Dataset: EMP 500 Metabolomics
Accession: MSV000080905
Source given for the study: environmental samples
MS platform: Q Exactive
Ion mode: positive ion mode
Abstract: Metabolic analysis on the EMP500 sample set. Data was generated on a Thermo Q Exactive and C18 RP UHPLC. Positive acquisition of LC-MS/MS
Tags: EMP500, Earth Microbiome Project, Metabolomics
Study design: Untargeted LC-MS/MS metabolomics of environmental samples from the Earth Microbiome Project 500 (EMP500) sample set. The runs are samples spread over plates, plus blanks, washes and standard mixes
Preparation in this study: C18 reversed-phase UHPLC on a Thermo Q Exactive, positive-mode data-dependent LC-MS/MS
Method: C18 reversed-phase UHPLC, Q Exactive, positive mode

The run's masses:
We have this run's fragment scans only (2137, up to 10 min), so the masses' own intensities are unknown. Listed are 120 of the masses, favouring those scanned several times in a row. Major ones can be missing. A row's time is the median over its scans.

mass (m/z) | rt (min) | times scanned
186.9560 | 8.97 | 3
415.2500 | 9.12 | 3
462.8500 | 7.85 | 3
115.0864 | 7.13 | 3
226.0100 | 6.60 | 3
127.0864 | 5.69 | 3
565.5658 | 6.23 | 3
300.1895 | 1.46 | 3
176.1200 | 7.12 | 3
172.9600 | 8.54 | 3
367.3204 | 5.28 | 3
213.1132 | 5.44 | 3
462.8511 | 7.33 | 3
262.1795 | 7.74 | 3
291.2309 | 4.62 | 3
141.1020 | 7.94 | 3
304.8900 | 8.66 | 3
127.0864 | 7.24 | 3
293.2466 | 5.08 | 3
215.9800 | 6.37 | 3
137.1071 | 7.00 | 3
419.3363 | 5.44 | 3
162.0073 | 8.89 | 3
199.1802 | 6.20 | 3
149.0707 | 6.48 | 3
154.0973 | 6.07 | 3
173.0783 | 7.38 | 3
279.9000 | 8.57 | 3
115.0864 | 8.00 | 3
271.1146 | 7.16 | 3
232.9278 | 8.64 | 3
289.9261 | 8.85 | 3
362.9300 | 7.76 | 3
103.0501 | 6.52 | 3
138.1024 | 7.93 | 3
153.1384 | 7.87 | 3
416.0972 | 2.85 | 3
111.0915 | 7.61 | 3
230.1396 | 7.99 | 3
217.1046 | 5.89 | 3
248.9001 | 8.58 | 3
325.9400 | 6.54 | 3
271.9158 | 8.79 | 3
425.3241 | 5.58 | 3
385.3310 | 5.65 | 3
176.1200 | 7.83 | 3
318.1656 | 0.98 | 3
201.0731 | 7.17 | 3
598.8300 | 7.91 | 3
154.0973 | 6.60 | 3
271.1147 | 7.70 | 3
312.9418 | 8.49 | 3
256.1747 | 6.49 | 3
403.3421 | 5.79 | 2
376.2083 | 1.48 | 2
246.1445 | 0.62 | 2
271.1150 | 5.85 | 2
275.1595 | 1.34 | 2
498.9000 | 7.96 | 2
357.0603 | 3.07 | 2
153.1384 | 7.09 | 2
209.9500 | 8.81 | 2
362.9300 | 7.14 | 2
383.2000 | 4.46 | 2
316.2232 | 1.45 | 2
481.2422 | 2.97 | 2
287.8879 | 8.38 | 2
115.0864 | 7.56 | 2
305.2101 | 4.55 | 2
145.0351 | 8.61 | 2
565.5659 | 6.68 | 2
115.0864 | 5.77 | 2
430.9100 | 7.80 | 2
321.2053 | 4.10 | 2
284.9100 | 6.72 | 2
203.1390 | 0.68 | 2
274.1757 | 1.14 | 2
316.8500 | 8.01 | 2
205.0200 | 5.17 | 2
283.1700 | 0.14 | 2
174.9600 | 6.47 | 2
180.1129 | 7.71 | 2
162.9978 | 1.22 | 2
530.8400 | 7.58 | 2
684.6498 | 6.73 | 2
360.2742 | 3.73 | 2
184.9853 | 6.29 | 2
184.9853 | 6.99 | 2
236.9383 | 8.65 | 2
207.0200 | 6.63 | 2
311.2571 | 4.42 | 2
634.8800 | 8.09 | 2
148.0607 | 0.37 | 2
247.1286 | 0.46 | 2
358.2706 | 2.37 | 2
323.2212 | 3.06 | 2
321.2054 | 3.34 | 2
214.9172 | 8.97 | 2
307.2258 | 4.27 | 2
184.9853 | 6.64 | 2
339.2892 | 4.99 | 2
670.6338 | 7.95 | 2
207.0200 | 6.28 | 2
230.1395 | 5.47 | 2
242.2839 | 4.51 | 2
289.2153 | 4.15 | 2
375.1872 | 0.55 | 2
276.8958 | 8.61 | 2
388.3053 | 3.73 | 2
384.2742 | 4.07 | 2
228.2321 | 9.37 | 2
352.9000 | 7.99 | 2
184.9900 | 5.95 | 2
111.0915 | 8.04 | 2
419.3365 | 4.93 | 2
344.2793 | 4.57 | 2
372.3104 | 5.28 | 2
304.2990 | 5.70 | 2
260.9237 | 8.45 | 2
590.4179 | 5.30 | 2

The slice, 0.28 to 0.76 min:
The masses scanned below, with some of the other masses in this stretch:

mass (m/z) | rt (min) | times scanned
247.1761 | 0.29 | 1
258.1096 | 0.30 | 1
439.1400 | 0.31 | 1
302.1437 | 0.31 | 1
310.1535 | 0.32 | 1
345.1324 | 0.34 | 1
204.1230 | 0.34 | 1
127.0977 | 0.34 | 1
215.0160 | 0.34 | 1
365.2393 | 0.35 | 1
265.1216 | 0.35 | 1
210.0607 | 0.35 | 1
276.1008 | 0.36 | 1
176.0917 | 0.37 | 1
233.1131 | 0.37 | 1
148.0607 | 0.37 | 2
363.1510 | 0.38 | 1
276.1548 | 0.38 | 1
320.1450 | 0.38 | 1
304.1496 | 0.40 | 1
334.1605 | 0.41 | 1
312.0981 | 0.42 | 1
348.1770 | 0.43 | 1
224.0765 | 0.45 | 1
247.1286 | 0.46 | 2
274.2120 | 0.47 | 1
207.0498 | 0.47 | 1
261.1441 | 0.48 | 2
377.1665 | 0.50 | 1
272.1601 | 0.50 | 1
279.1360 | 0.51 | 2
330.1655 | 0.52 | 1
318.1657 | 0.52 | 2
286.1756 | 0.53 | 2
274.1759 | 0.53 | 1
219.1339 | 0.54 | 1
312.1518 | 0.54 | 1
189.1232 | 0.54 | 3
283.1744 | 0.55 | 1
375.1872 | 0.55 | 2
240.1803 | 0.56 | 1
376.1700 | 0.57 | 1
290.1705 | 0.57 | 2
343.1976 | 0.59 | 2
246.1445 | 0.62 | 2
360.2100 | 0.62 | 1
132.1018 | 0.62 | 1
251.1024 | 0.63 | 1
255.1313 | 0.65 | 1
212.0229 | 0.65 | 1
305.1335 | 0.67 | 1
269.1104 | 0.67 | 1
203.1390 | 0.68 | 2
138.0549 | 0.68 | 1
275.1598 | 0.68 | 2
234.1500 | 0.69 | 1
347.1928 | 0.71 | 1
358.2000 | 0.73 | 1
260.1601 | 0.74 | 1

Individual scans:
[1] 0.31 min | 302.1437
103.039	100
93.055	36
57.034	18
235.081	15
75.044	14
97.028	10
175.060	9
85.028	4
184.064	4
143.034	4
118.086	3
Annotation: Likely formula C10H20O9 ([M+NH4]+, ion C10H24NO9+).
Peak formulas, by exact mass: 57.034 C3H5O+ | 75.044 C3H7O2+ | 85.028 C4H5O2+ | 93.055 C3H9O3+ | 97.028 C5H5O2+ | 103.039 C4H7O3+ | 175.060 C7H11O5+ | 235.081 C9H15O7+

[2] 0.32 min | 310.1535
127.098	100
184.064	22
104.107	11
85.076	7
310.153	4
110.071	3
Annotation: Small ions: 104.107 C5H14NO+, 85.076 C4H9N2+.

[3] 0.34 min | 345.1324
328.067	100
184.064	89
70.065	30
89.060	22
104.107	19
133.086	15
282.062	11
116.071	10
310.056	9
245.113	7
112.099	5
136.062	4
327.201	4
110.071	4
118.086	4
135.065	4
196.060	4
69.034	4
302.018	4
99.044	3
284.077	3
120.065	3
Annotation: Small ions: 116.071 C5H10NO2+, 104.107 C5H14NO+, 89.060 C4H9O2+, 70.065 C4H8N+. Possible markers: 104.107 (choline), 89.060 (polyethylene glycol unit), 70.065 (proline immonium).

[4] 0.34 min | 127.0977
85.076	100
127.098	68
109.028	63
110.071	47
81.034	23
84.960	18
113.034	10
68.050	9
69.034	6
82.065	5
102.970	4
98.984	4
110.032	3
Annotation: Likely formula C5H10N4 ([M+H]+, ion C5H11N4+).
Peak formulas, by exact mass: 68.050 C4H6N+ (loss of CH5N3) | 85.076 C4H9N2+ (loss of CH2N2) | 110.071 C5H8N3+ (loss of NH3) | 127.098 precursor

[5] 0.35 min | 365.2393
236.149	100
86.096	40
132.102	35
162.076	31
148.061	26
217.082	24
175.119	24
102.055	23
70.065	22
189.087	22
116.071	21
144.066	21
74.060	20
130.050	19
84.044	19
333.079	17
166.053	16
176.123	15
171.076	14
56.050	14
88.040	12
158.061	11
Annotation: Small ions: 171.076 C7H11N2O3+, 144.066 C6H10NO3+, 130.050 C5H8NO3+, 116.071 C5H10NO2+, 102.055 C4H8NO2+, 88.040 C3H6NO2+, 86.096 C5H12N+, 84.044 C4H6NO+, 74.060 C3H8NO+, 70.065 C4H8N+, 56.050 C3H6N+. Possible markers: 86.096 (leucine or isoleucine immonium), 84.044 (glutamate or glutamine fragment), 70.065 (proline immonium).

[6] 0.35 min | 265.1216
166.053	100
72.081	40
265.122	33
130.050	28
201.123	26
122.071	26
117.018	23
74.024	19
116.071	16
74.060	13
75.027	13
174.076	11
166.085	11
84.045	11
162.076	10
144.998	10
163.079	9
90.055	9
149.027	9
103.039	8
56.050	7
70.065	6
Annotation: Best ion formula, uncertain: C10H21N2O4S+. Class: Carboxylic acids and derivatives.
Peak formulas, by exact mass: 56.050 C3H6N+ | 70.065 C4H8N+ | 72.081 C4H10N+ | 74.024 C2H4NO2+ | 74.060 C3H8NO+ | 75.027 C3H7S+ | 84.045 C4H6NO+ | 90.055 C3H8NO2+ | 103.039 C4H7O3+ | 116.071 C5H10NO2+ | 117.018 C4H5O4+ | 130.050 C5H8NO3+ | 149.027 C5H9O3S+ | 162.076 C6H12NO4+ | 163.079 C7H15O2S+ | 166.053 C5H12NO3S+ (loss of C5H9NO) | 166.085 C9H12NO2+ | 174.076 C7H12NO4+ (loss of C3H9NS) | 201.123 C9H17N2O3+ (loss of CH4OS) | 265.122 precursor
Ranked candidates for C10H20N2O4S [M+H]+: CC(C)C(N)C(=O)NC(CC[S+](C)[O-])C(=O)O: 20% | none of these: 80%

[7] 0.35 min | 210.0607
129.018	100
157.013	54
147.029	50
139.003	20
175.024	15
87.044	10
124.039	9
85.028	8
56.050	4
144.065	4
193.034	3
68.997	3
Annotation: [M+NH4]+ of Citric acid (C6H8O7); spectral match. O=C(O)CC(O)(CC(=O)O)C(=O)O.
Peak formulas, by exact mass: 68.997 C3HO2+ | 129.018 C5H5O4+ | 147.029 C5H7O5+ (loss of CH5NO2) | 157.013 C6H5O5+ (loss of 2 H2O + NH3) | 175.024 C6H7O6+ (loss of H2O + NH3) | 193.034 C6H9O7+ (loss of NH3)

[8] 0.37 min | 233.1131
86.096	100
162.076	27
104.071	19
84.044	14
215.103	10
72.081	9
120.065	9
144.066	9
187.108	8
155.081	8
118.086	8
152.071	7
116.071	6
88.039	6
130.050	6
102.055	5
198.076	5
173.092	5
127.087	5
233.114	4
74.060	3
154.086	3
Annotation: Likely formula C9H16N2O5 ([M+H]+, ion C9H17N2O5+). Class: Carboxylic acids and derivatives.
Peak formulas, by exact mass: 72.081 C4H10N+ | 84.044 C4H6NO+ | 86.096 C5H12N+ | 88.039 C3H6NO2+ | 102.055 C4H8NO2+ | 104.071 C4H10NO2+ | 116.071 C5H10NO2+ | 118.086 C5H12NO2+ | 120.065 C4H10NO3+ | 127.087 C6H11N2O+ | 130.050 C5H8NO3+ | 144.066 C6H10NO3+ (loss of C3H7NO2) | 152.071 C8H10NO2+ | 155.081 C7H11N2O2+ (loss of C2H6O3) | 162.076 C6H12NO4+ (loss of C3H5NO) | 173.092 C7H13N2O3+ (loss of C2H4O2) | 187.108 C8H15N2O3+ (loss of CH2O2) | 198.076 C9H12NO4+ (loss of H2O + NH3) | 215.103 C9H15N2O4+ (loss of H2O) | 233.114 precursor

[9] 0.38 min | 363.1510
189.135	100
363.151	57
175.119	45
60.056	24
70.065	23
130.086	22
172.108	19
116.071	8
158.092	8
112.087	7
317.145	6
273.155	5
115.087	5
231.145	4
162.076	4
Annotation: Likely formula C13H22N4O8 ([M+H]+, ion C13H23N4O8+). Class: Carboxylic acids and derivatives.
Peak formulas, by exact mass: 70.065 C4H8N+ | 112.087 C5H10N3+ | 115.087 C5H11N2O+ | 116.071 C5H10NO2+ | 130.086 C6H12NO2+ | 158.092 C6H12N3O2+ | 162.076 C6H12NO4+ | 172.108 C7H14N3O2+ | 175.119 C6H15N4O2+ | 189.135 C7H17N4O2+ | 231.145 C9H19N4O3+ | 273.155 C11H21N4O4+ (loss of C2H2O4) | 317.145 C12H21N4O6+ (loss of CH2O2) | 363.151 precursor

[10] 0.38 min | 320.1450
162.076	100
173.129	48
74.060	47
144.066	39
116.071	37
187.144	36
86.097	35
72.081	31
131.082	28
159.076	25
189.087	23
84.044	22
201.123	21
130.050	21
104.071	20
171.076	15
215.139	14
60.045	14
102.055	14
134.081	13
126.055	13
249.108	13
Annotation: Likely formula C12H21N3O7 ([M+H]+, ion C12H22N3O7+).
Peak formulas, by exact mass: 60.045 C2H6NO+ | 72.081 C4H10N+ | 74.060 C3H8NO+ | 84.044 C4H6NO+ | 86.097 C5H12N+ | 102.055 C4H8NO2+ | 104.071 C4H10NO2+ | 116.071 C5H10NO2+ | 126.055 C6H8NO2+ | 130.050 C5H8NO3+ | 131.082 C5H11N2O2+ | 134.081 C5H12NO3+ | 144.066 C6H10NO3+ | 159.076 C6H11N2O3+ | 162.076 C6H12NO4+ | 171.076 C7H11N2O3+ | 173.129 C8H17N2O2+ | 187.144 C9H19N2O2+ | 189.087 C7H13N2O4+ | 201.123 C9H17N2O3+ | 215.139 C10H19N2O3+ | 249.108 C9H17N2O6+ (loss of C3H5NO)

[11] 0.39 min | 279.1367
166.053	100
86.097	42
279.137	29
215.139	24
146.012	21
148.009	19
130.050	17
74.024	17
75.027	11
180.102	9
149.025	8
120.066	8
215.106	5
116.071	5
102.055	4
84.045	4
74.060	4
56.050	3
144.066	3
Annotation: Likely formula C11H22N2O4S ([M+H]+, ion C11H23N2O4S+). Class: Carboxylic acids and derivatives.
Peak formulas, by exact mass: 74.024 C2H4NO2+ | 75.027 C3H7S+ | 86.097 C5H12N+ | 102.055 C4H8NO2+ | 116.071 C5H10NO2+ | 120.066 C4H10NO3+ | 130.050 C5H8NO3+ | 166.053 C5H12NO3S+ | 180.102 C10H14NO2+ | 215.139 C10H19N2O3+ (loss of CH4OS) | 279.137 precursor
Ranked candidates for C11H22N2O4S [M+H]+: Ile-Met(O), CCC(C)C(N)C(=O)NC(CC[S+](C)[O-])C(=O)O: 32% | CC(C)CC(N)C(=O)NC(CCS(C)=O)C(=O)O: 9% | none of these: 59%

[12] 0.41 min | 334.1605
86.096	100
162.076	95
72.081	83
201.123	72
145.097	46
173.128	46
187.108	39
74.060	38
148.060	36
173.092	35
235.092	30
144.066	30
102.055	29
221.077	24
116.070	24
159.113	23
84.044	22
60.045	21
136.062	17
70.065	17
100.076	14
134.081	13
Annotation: Likely formula C13H23N3O7 ([M+H]+, ion C13H24N3O7+).
Peak formulas, by exact mass: 60.045 C2H6NO+ | 70.065 C4H8N+ | 72.081 C4H10N+ | 74.060 C3H8NO+ | 84.044 C4H6NO+ | 86.096 C5H12N+ | 100.076 C5H10NO+ | 102.055 C4H8NO2+ | 116.070 C5H10NO2+ | 134.081 C5H12NO3+ | 144.066 C6H10NO3+ | 145.097 C6H13N2O2+ | 148.060 C5H10NO4+ | 159.113 C7H15N2O2+ | 162.076 C6H12NO4+ | 173.092 C7H13N2O3+ | 173.128 C8H17N2O2+ | 187.108 C8H15N2O3+ | 201.123 C9H17N2O3+ | 221.077 C7H13N2O6+ | 235.092 C8H15N2O6+ (loss of C5H9NO)

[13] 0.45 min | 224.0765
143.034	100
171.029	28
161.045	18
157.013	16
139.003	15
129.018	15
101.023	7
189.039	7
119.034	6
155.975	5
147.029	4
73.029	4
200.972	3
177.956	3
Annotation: Likely formula C7H10O7 ([M+NH4]+, ion C7H14NO7+).
Peak formulas, by exact mass: 101.023 C4H5O3+ | 119.034 C4H7O4+ | 129.018 C5H5O4+ | 143.034 C6H7O4+ | 157.013 C6H5O5+ | 161.045 C6H9O5+ (loss of CH5NO2) | 171.029 C7H7O5+ (loss of 2 H2O + NH3) | 189.039 C7H9O6+ (loss of H2O + NH3)
Ranked candidates for C7H10O7 [M+NH4]+: 3-Hydroxy-3-(methoxycarbonyl)pentanedioic acid, COC(=O)C(O)(CC(=O)O)CC(=O)O: 12% | 2-hydroxy-2-(2-methoxy-2-oxoethyl)butanedioic acid, COC(=O)CC(O)(CC(=O)O)C(=O)O: 8% | none of these: 80%

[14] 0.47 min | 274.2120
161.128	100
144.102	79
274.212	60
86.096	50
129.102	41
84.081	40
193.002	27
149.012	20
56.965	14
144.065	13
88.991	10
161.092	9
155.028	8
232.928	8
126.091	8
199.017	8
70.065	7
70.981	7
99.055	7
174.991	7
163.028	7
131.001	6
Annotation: Likely formula C13H27N3O3 ([M+H]+, ion C13H28N3O3+).
Peak formulas, by exact mass: 70.065 C4H8N+ | 84.081 C5H10N+ | 86.096 C5H12N+ | 99.055 C4H7N2O+ | 126.091 C7H12NO+ | 129.102 C6H13N2O+ | 144.065 C6H10NO3+ | 144.102 C7H14NO2+ | 161.092 C6H13N2O3+ | 161.128 C7H17N2O2+ | 274.212 precursor

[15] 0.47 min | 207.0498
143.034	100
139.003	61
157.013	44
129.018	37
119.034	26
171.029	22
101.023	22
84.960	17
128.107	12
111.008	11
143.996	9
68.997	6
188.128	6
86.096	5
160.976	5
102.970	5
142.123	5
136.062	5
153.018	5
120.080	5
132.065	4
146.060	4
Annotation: Appears at about the same time as scan 13, and the two masses fit one molecule, C7H10O7, as [M+NH4]+ there and [M+H]+ here. That would make the ion C7H11O7+.
Peak formulas, by exact mass: 68.997 C3HO2+ | 101.023 C4H5O3+ | 111.008 C5H3O3+ | 119.034 C4H7O4+ (loss of C3H4O3) | 129.018 C5H5O4+ (loss of C2H6O3) | 143.034 C6H7O4+ (loss of CH2O2 + H2O) | 153.018 C7H5O4+ (loss of 3 H2O) | 157.013 C6H5O5+ | 171.029 C7H7O5+ (loss of 2 H2O)
Ranked candidates for C7H10O7 [M+H]+: 2-hydroxy-2-(2-methoxy-2-oxoethyl)butanedioic acid, COC(=O)CC(O)(CC(=O)O)C(=O)O: 33% | 3-Hydroxy-3-(methoxycarbonyl)pentanedioic acid, COC(=O)C(O)(CC(=O)O)CC(=O)O: 7% | none of these: 60%

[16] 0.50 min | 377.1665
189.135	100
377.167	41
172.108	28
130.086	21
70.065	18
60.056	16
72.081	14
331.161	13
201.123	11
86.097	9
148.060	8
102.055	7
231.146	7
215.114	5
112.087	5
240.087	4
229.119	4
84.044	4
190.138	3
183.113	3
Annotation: Likely formula C14H24N4O8 ([M+H]+, ion C14H25N4O8+). Class: Carboxylic acids and derivatives.
Peak formulas, by exact mass: 70.065 C4H8N+ | 72.081 C4H10N+ | 86.097 C5H12N+ | 102.055 C4H8NO2+ | 112.087 C5H10N3+ | 130.086 C6H12NO2+ | 148.060 C5H10NO4+ | 172.108 C7H14N3O2+ | 189.135 C7H17N4O2+ | 201.123 C9H17N2O3+ | 215.114 C8H15N4O3+ | 229.119 C10H17N2O4+ | 231.146 C9H19N4O3+ | 240.087 C11H14NO5+ | 331.161 C13H23N4O6+ (loss of CH2O2) | 377.167 precursor

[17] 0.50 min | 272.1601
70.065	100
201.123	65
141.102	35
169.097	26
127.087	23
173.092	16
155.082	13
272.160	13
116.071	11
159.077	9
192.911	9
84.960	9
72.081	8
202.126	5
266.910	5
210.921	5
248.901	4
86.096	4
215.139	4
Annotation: Likely formula C12H21N3O4 ([M+H]+, ion C12H22N3O4+).
Peak formulas, by exact mass: 70.065 C4H8N+ | 72.081 C4H10N+ | 86.096 C5H12N+ | 116.071 C5H10NO2+ | 127.087 C6H11N2O+ | 141.102 C7H13N2O+ | 155.082 C7H11N2O2+ | 159.077 C6H11N2O3+ | 169.097 C8H13N2O2+ | 173.092 C7H13N2O3+ (loss of C5H9NO) | 201.123 C9H17N2O3+ (loss of C3H5NO) | 215.139 C10H19N2O3+ (loss of C2H3NO) | 272.160 precursor

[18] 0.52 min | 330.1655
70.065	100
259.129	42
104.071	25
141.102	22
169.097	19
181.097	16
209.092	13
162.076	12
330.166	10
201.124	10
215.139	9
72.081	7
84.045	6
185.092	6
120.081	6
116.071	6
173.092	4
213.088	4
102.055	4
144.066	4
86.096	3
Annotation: Likely formula C14H23N3O6 ([M+H]+, ion C14H24N3O6+).
Peak formulas, by exact mass: 70.065 C4H8N+ | 72.081 C4H10N+ | 84.045 C4H6NO+ | 104.071 C4H10NO2+ | 116.071 C5H10NO2+ | 120.081 C8H10N+ | 141.102 C7H13N2O+ | 162.076 C6H12NO4+ | 169.097 C8H13N2O2+ | 173.092 C7H13N2O3+ | 181.097 C9H13N2O2+ | 185.092 C8H13N2O3+ | 201.124 C9H17N2O3+ | 209.092 C10H13N2O3+ | 213.088 C9H13N2O4+ | 215.139 C10H19N2O3+ | 259.129 C11H19N2O5+ (loss of C3H5NO) | 330.166 precursor

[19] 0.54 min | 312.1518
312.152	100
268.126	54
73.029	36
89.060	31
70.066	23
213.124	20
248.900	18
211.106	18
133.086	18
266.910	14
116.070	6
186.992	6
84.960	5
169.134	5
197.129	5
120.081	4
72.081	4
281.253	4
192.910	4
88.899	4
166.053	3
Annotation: Likely formula C12H23N3O5 ([M+Na]+, ion C12H23N3NaO5+). Another ion of the same compound would help confirm this.
Peak formulas, by exact mass: 70.066 C4H8N+ | 72.081 C4H10N+ | 73.029 C3H5O2+ | 89.060 C4H9O2+ | 116.070 C5H10NO2+ | 120.081 C8H10N+ | 133.086 C6H13O3+ | 169.134 C9H17N2O+ | 197.129 C10H17N2O2+ | 211.106 C8H16N2NaO3+ | 213.124 C10H17N2O3+ (loss of C2H6NNaO2) | 268.126 C10H19N3NaO4+ (loss of C2H4O) | 312.152 precursor

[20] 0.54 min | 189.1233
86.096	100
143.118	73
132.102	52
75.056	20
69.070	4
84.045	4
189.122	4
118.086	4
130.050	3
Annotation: Likely formula C8H16N2O3 ([M+H]+, ion C8H17N2O3+). Class: Carboxylic acids and derivatives.
Peak formulas, by exact mass: 69.070 C5H9+ | 75.056 C2H7N2O+ | 84.045 C4H6NO+ | 86.096 C5H12N+ | 132.102 C6H14NO2+ (loss of C2H3NO) | 143.118 C7H15N2O+ (loss of CH2O2) | 189.122 precursor
Ranked candidates for C8H16N2O3 [M+H]+: Gly-Ile, CCC(C)C(NC(=O)CN)C(=O)O: 8% | Gly-Leu, CC(C)CC(NC(=O)CN)C(=O)O: 8% | none of these: 84%

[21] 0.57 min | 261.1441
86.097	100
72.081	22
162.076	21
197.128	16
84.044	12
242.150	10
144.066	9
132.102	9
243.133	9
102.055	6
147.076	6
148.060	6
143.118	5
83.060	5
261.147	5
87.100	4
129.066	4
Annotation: Likely formula C11H20N2O5 ([M+H]+, ion C11H21N2O5+).
Peak formulas, by exact mass: 72.081 C4H10N+ | 83.060 C4H7N2+ | 84.044 C4H6NO+ | 86.097 C5H12N+ | 102.055 C4H8NO2+ | 132.102 C6H14NO2+ | 143.118 C7H15N2O+ | 144.066 C6H10NO3+ | 147.076 C5H11N2O3+ | 148.060 C5H10NO4+ | 162.076 C6H12NO4+ (loss of C5H9NO) | 197.128 C10H17N2O2+ (loss of CH2O2 + H2O) | 243.133 C11H19N2O4+ (loss of H2O) | 261.147 precursor

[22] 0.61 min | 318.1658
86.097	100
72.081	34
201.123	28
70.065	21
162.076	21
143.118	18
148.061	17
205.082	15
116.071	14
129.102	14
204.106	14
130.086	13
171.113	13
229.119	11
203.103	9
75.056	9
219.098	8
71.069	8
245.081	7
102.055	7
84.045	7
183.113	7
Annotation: Likely formula C13H23N3O6 ([M+H]+, ion C13H24N3O6+).
Peak formulas, by exact mass: 70.065 C4H8N+ | 72.081 C4H10N+ | 75.056 C2H7N2O+ | 84.045 C4H6NO+ | 86.097 C5H12N+ | 102.055 C4H8NO2+ | 116.071 C5H10NO2+ | 129.102 C6H13N2O+ | 130.086 C6H12NO2+ | 143.118 C7H15N2O+ | 148.061 C5H10NO4+ | 162.076 C6H12NO4+ | 171.113 C8H15N2O2+ | 183.113 C9H15N2O2+ | 201.123 C9H17N2O3+ | 203.103 C8H15N2O4+ | 205.082 C7H13N2O5+ | 219.098 C8H15N2O5+ (loss of C5H9NO) | 229.119 C10H17N2O4+ (loss of C3H7NO2)

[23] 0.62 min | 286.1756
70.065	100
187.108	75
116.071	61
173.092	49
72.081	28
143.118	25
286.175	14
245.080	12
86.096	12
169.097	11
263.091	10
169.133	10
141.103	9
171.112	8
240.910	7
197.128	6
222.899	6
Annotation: Likely formula C13H23N3O4 ([M+H]+, ion C13H24N3O4+).
Peak formulas, by exact mass: 70.065 C4H8N+ | 72.081 C4H10N+ | 86.096 C5H12N+ | 116.071 C5H10NO2+ | 141.103 C7H13N2O+ | 143.118 C7H15N2O+ | 169.097 C8H13N2O2+ | 169.133 C9H17N2O+ | 171.112 C8H15N2O2+ | 173.092 C7H13N2O3+ | 187.108 C8H15N2O3+ (loss of C5H9NO) | 197.128 C10H17N2O2+ (loss of C3H7NO2) | 286.175 precursor

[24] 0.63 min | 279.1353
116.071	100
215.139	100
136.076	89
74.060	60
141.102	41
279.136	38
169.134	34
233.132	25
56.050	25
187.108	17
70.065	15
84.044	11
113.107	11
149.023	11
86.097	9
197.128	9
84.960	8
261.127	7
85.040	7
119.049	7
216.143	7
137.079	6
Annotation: Likely formula C14H18N2O4 ([M+H]+, ion C14H19N2O4+).
Peak formulas, by exact mass: 56.050 C3H6N+ | 70.065 C4H8N+ | 74.060 C3H8NO+ | 84.044 C4H6NO+ | 85.040 C3H5N2O+ | 86.097 C5H12N+ | 113.107 C6H13N2+ | 116.071 C5H10NO2+ | 119.049 C8H7O+ | 136.076 C8H10NO+ | 141.102 C7H13N2O+ | 149.023 C8H5O3+ | 187.108 C8H15N2O3+ (loss of C6H4O) | 197.128 C10H17N2O2+ (loss of C4H2O2) | 279.136 precursor

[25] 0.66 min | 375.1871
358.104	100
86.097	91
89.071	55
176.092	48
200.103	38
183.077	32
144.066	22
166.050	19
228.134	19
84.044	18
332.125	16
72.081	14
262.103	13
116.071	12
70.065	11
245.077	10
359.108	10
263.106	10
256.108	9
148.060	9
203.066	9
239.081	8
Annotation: Likely formula C15H26N4O7 ([M+H]+, ion C15H27N4O7+).
Peak formulas, by exact mass: 70.065 C4H8N+ | 72.081 C4H10N+ | 84.044 C4H6NO+ | 86.097 C5H12N+ | 89.071 C3H9N2O+ | 116.071 C5H10NO2+ | 144.066 C6H10NO3+ | 148.060 C5H10NO4+ | 166.050 C8H8NO3+ | 176.092 C7H14NO4+ | 183.077 C8H11N2O3+ | 200.103 C8H14N3O3+ | 203.066 C7H11N2O5+ | 228.134 C10H18N3O3+ | 245.077 C9H13N2O6+ | 256.108 C14H14N3O2+ | 262.103 C9H16N3O6+

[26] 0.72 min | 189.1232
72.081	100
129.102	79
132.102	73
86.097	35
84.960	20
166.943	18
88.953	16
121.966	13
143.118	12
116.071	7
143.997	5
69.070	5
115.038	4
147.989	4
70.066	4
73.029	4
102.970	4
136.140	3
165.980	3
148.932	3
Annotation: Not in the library, but it fragments like Gly-Val (CC(C)C(NC(=O)CN)C(=O)O) offset by +14.0157 = +CH2. That gives C8H16N2O3 ([M+H]+). The formula is firmer than the structure.
Peak formulas, by exact mass: 69.070 C5H9+ | 70.066 C4H8N+ | 72.081 C4H10N+ | 86.097 C5H12N+ | 116.071 C5H10NO2+ (loss of C3H7NO) | 129.102 C6H13N2O+ (loss of C2H4O2) | 132.102 C6H14NO2+ (loss of C2H3NO) | 143.118 C7H15N2O+ (loss of CH2O2)

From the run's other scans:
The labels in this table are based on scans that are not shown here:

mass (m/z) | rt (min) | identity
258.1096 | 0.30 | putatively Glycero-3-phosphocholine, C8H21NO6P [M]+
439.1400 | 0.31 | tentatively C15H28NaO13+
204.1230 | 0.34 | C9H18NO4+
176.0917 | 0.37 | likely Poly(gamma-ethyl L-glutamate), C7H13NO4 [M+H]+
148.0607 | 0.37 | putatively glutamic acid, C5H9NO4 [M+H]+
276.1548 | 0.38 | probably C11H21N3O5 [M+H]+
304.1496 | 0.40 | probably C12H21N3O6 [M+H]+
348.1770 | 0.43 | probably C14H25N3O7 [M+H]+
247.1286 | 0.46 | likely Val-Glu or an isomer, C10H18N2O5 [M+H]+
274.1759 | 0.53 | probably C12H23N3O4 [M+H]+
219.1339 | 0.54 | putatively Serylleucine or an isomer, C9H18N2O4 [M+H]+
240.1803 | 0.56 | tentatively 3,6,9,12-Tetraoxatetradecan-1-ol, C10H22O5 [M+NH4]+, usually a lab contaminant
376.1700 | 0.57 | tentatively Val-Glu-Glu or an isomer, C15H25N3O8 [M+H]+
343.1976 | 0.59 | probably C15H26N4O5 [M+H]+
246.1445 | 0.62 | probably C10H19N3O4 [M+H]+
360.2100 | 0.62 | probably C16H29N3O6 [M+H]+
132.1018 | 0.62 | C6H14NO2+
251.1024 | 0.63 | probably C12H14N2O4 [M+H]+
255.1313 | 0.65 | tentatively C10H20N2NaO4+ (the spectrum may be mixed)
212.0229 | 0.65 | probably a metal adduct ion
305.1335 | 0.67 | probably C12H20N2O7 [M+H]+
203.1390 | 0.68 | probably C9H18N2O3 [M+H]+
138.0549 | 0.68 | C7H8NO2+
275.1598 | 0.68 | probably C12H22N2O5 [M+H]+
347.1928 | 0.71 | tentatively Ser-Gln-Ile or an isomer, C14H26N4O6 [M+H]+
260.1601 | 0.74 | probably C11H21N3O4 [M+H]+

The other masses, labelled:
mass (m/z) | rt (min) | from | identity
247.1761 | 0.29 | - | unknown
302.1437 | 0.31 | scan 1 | probably C10H20O9 [M+NH4]+
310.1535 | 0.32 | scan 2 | unknown
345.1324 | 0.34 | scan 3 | unknown
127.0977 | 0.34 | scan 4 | probably C5H10N4 [M+H]+
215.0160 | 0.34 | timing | probably [M+Na]+ of the molecule that gives 210.0607 (putatively Citric acid)
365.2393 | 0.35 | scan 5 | unknown
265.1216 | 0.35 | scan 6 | tentatively C10H21N2O4S+
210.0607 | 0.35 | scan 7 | putatively Citric acid, C6H8O7 [M+NH4]+
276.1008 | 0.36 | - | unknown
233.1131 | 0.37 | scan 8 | probably C9H16N2O5 [M+H]+
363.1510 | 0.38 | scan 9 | probably C13H22N4O8 [M+H]+
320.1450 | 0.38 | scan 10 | probably C12H21N3O7 [M+H]+
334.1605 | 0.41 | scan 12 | probably C13H23N3O7 [M+H]+
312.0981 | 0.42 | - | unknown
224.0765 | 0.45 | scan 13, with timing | probably [M+NH4]+ of the molecule that gives 207.0498 (C7H10O7)
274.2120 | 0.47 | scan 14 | probably C13H27N3O3 [M+H]+
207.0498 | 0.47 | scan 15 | probably C7H10O7 [M+H]+
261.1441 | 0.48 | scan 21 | probably C11H20N2O5 [M+H]+
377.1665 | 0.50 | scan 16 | probably C14H24N4O8 [M+H]+
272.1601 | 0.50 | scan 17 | probably C12H21N3O4 [M+H]+
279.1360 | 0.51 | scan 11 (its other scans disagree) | probably C11H22N2O4S [M+H]+
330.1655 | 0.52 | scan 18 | probably C14H23N3O6 [M+H]+
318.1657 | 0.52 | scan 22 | probably C13H23N3O6 [M+H]+
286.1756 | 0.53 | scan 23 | probably C13H23N3O4 [M+H]+
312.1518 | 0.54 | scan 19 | probably C12H23N3O5 [M+Na]+
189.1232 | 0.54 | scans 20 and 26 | probably C8H16N2O3 [M+H]+
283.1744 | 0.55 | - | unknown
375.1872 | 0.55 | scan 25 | probably C15H26N4O7 [M+H]+
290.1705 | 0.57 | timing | probably [M+H]+ of the molecule that gives 312.1518 (C12H23N3O5)
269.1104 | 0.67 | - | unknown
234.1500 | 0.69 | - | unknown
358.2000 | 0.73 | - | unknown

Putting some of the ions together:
- At 0.35 min, 2 masses probably come from one molecule, putatively Citric acid (C6H8O7): 210.0607 [M+NH4]+ and 215.0160 [M+Na]+.
- At 0.47 min, 2 masses probably come from one molecule, C7H10O7: 207.0498 [M+H]+ and 224.0765 [M+NH4]+.
- At 0.54 min, 2 masses probably come from one molecule, C12H23N3O5: 312.1518 [M+Na]+ and 290.1705 [M+H]+.